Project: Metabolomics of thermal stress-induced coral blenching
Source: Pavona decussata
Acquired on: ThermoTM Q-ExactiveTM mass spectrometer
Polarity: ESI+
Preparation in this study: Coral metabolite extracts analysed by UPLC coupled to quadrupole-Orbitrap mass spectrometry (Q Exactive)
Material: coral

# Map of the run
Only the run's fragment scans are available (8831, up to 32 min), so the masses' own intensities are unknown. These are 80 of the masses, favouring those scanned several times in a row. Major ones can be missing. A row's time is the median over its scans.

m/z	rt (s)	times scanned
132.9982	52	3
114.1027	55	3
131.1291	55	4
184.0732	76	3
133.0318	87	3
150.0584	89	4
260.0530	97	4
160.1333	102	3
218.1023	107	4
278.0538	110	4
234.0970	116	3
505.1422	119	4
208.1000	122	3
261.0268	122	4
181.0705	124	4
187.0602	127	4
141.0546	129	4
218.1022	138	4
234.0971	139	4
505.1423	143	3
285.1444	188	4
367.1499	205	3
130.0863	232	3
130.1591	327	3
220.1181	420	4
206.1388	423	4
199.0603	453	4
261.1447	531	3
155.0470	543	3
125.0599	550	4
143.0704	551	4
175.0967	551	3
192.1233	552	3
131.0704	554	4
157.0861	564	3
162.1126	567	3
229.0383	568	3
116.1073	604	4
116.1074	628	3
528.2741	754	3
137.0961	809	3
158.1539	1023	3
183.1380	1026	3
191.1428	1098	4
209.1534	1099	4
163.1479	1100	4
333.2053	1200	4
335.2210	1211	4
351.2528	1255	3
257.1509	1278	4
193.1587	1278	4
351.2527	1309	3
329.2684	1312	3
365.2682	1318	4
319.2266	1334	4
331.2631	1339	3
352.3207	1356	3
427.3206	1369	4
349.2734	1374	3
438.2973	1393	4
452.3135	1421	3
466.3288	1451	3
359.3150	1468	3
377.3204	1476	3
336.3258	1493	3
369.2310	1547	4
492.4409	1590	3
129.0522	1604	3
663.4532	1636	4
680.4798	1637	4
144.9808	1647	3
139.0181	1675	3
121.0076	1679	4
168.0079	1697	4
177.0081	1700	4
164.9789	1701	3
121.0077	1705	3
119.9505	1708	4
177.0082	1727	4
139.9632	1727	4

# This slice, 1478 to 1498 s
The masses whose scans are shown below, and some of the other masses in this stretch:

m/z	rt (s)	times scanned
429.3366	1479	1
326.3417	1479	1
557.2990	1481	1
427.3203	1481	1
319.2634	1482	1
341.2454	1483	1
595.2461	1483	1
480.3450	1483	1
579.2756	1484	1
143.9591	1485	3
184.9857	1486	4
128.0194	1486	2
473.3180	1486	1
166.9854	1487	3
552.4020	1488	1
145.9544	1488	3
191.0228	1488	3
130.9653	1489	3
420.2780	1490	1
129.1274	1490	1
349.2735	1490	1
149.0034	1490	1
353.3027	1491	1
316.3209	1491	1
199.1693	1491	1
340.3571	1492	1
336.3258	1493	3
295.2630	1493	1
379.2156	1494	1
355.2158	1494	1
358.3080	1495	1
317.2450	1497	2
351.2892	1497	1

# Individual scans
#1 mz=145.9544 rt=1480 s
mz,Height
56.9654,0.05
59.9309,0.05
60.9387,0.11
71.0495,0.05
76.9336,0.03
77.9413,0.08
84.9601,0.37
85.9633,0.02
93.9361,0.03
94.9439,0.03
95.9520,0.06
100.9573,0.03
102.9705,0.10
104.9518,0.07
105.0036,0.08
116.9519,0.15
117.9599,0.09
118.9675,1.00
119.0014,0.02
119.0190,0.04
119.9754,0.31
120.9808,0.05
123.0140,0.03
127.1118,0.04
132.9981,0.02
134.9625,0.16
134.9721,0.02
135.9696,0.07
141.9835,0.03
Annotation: Likely inorganic or metal-containing ion.

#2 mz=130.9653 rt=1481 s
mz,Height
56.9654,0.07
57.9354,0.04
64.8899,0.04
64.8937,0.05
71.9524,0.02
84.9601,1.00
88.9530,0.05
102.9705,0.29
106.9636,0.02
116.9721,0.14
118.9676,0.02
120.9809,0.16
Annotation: Likely inorganic or metal-containing ion.

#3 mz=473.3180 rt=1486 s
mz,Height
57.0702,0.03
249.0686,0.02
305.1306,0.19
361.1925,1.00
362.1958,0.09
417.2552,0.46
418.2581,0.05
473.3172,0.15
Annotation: Best ion formula, uncertain: C29H46O3P+. Class: Benzene and substituted derivatives.
Annotated peaks: 305.1306 = C17H22O3P+ loss of C12H24; 361.1925 = C21H30O3P+ loss of C8H16; 417.2552 = C25H38O3P+ loss of C4H8; 473.3172 = precursor

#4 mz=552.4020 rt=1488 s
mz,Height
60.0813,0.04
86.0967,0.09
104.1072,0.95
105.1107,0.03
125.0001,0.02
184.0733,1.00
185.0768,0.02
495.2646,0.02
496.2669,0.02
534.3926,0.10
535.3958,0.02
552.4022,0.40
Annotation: [M+H]+ of LPC 20:0, C28H58NO7P (rule-based lipid annotation).
Annotated peaks: 60.0813 = C3H10N+; 86.0967 = C5H12N+; 104.1072 = C5H14NO+; 184.0733 = C5H15NO4P+; 534.3926 = C28H57NO6P+ loss of H2O; 552.4022 = precursor

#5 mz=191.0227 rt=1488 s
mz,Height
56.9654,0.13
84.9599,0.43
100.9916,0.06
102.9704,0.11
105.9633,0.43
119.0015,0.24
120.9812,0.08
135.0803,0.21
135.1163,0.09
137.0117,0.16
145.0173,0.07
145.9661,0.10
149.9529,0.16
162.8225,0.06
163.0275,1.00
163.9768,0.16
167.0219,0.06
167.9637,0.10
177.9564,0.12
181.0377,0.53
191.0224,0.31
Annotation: Reads as calcium adduct ion (CaC5H11O5+).

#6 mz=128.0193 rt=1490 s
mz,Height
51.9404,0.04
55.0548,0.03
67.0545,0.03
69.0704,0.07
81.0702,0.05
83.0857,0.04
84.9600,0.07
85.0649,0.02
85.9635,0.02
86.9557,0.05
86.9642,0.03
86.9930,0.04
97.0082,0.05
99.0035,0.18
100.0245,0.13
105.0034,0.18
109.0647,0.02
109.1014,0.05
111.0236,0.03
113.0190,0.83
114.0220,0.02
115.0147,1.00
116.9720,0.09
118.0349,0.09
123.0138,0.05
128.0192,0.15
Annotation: Precursor loses CO to 100.0245.

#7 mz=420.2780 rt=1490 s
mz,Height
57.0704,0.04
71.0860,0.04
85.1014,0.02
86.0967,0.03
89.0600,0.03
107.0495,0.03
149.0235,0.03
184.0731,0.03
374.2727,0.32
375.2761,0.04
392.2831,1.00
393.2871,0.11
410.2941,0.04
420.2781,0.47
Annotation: Precursor loses CO to 392.2831, CH2O2 to 374.2727. Candidate ion formulas, none certain: C21H42NO5S+ 0.73. Top candidate: [M+H]+ of C21H41NO5S. Assuming C21H42NO5S+: fragment formulas: 392.2831 C20H42NO4S+, 374.2727 C20H40NO3S+, 71.0860 C5H11+.

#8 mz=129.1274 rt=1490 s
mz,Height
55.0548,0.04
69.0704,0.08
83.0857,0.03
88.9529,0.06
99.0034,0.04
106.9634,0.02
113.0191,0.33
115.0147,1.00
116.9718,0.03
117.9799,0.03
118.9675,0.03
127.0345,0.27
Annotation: Likely formula C8H16O ([M+H]+, ion C8H17O+). Some main peaks are unassigned, so the spectrum may be mixed.

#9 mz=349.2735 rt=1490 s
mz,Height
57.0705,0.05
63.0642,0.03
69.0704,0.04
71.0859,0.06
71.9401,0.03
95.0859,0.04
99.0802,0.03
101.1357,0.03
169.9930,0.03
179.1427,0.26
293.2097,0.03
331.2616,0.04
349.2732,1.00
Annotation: Ion formula C22H37O3+; adduct and structure open.
Annotated peaks: 57.0705 = C4H9+; 69.0704 = C5H9+; 71.0859 = C5H11+; 95.0859 = C7H11+; 99.0802 = C6H11O+; 179.1427 = C12H19O+ loss of C10H18O2; 349.2732 = precursor

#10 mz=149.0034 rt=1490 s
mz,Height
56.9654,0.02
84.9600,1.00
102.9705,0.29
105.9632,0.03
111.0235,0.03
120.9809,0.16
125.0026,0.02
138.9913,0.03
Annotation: Likely inorganic or metal-containing ion.

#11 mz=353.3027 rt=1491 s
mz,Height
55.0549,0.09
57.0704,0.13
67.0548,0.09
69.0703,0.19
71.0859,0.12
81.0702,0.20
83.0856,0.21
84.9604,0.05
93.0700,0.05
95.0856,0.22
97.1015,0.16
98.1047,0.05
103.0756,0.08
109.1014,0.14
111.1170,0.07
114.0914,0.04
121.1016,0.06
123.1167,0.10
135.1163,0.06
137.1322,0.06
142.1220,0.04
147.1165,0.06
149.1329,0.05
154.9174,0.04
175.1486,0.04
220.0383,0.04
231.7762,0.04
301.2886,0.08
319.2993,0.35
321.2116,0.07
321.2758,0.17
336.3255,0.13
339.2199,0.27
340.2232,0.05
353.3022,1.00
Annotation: Small ions: 149.1329 C11H17+, 147.1165 C11H15+, 137.1322 C10H17+, 123.1167 C9H15+, 121.1016 C9H13+, 114.0914 C6H12NO+, 111.1170 C8H15+, 109.1014 C8H13+, 103.0756 C5H11O2+, 97.1015 C7H13+, 95.0856 C7H11+, 93.0700 C7H9+, 83.0856 C6H11+, 81.0702 C6H9+, 71.0859 C5H11+, 69.0703 C5H9+, 67.0548 C5H7+, 57.0704 C4H9+, 55.0549 C4H7+.

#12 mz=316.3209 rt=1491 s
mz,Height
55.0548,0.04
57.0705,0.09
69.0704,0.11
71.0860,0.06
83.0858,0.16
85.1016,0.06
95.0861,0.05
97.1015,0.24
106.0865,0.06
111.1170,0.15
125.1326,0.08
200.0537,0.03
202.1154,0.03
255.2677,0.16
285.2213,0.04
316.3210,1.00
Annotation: Ion formula C19H42NO2+; adduct and structure open.
Annotated peaks: 55.0548 = C4H7+; 57.0705 = C4H9+; 69.0704 = C5H9+; 71.0860 = C5H11+; 83.0858 = C6H11+; 85.1016 = C6H13+; 95.0861 = C7H11+; 97.1015 = C7H13+; 111.1170 = C8H15+; 125.1326 = C9H17+; 255.2677 = C17H35O+ loss of C2H7NO; 316.3210 = precursor

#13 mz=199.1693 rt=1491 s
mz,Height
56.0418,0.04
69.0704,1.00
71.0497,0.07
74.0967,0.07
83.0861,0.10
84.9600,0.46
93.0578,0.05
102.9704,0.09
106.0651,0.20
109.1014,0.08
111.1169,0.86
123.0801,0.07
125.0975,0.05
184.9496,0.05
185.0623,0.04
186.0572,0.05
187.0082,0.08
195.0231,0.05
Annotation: Ion formula C12H23O2+; adduct and structure open.
Annotated peaks: 69.0704 = C5H9+ loss of C7H14O2; 71.0497 = C4H7O+ loss of C8H16O; 83.0861 = C6H11+ loss of C6H12O2; 109.1014 = C8H13+ loss of C4H10O2; 111.1169 = C8H15+ loss of C4H8O2
Structure candidates, most likely first: CC(C)C(=O)OCC(C)(C)C(O)C(C)C as [M+H-H2O]+ 0.16; (1-hydroxy-2,2,4-trimethylpentan-3-yl) 2-methylpropanoate, CC(C)C(=O)OC(C(C)C)C(C)(C)CO as [M+H-H2O]+ 0.07; [(Z)-oct-5-enyl] 2-methylpropanoate, CCC=CCCCCOC(=O)C(C)C as [M+H]+ 0.04; other 0.73

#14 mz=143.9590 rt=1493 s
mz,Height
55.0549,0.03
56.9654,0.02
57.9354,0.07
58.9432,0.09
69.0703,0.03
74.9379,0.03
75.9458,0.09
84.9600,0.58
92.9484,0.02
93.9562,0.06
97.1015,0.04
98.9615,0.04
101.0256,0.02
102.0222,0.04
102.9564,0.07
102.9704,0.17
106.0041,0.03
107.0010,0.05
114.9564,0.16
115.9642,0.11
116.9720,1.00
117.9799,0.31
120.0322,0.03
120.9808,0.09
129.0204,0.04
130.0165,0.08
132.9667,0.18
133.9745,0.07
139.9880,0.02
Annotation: Likely inorganic or metal-containing ion.

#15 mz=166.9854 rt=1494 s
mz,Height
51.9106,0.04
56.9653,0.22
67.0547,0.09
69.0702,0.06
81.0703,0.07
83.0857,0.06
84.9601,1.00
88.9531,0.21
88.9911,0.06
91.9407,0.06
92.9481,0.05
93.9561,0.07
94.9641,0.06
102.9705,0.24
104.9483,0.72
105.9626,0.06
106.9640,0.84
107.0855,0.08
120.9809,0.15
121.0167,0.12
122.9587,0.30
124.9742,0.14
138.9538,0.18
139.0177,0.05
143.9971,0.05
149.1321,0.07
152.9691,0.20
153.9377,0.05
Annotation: Likely inorganic or metal-containing ion.

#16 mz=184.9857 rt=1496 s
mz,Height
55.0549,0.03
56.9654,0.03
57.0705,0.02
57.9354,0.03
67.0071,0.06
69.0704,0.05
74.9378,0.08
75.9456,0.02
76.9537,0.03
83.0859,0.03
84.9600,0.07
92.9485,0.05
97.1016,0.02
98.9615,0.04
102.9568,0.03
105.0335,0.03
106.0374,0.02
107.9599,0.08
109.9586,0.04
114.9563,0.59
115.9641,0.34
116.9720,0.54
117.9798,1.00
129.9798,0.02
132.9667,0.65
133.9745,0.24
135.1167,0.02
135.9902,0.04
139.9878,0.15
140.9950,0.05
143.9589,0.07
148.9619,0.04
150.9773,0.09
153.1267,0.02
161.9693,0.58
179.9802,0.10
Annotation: Likely inorganic or metal-containing ion.

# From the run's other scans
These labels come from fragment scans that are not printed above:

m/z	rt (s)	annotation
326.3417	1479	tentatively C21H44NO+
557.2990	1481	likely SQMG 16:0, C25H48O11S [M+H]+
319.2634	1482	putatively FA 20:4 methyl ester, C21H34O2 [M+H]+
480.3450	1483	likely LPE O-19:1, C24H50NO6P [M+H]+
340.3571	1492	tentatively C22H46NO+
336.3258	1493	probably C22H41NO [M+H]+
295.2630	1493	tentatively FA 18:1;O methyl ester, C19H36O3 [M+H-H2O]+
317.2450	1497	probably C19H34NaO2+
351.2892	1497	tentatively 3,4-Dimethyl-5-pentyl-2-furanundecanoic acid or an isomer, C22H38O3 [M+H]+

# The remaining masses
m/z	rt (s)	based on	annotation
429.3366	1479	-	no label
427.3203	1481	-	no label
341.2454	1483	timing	probably [M+Na]+ of the molecule that gives 319.2634 (putatively FA 20:4 methyl ester)
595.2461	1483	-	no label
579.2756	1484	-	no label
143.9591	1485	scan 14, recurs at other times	probably an inorganic or metal-containing ion (perhaps background, or a peak's tail)
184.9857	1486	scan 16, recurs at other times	probably an inorganic or metal-containing ion (perhaps background, or a peak's tail)
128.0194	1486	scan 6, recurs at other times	no label (perhaps background, or a peak's tail)
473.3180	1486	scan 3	tentatively C29H46O3P+
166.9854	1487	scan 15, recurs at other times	probably an inorganic or metal-containing ion (perhaps background, or a peak's tail)
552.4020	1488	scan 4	LPC 20:0, C28H58NO7P [M+H]+
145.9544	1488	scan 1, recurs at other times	probably an inorganic or metal-containing ion (perhaps background, or a peak's tail)
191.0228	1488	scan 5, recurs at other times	probably a calcium adduct ion (perhaps background, or a peak's tail)
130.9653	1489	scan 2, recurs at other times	probably an inorganic or metal-containing ion (perhaps background, or a peak's tail)
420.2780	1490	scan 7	no label
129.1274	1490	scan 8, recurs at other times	probably C8H16O [M+H]+ (the spectrum may be mixed) (perhaps background, or a peak's tail)
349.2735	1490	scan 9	C22H37O3+
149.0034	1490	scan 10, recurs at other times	probably an inorganic or metal-containing ion (perhaps background, or a peak's tail)
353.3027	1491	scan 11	no label
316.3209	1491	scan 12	C19H42NO2+
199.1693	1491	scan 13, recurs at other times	C12H23O2+ (perhaps background, or a peak's tail)
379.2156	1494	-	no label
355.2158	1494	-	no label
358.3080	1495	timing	probably [M+Na]+ of the molecule that gives 336.3258 (C22H41NO)

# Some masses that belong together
- At 1482 s, 2 masses probably come from one molecule, putatively FA 20:4 methyl ester (C21H34O2): 319.2634 [M+H]+ and 341.2454 [M+Na]+.
- At 1493 s, 2 masses probably come from one molecule, C22H41NO: 336.3258 [M+H]+ and 358.3080 [M+Na]+.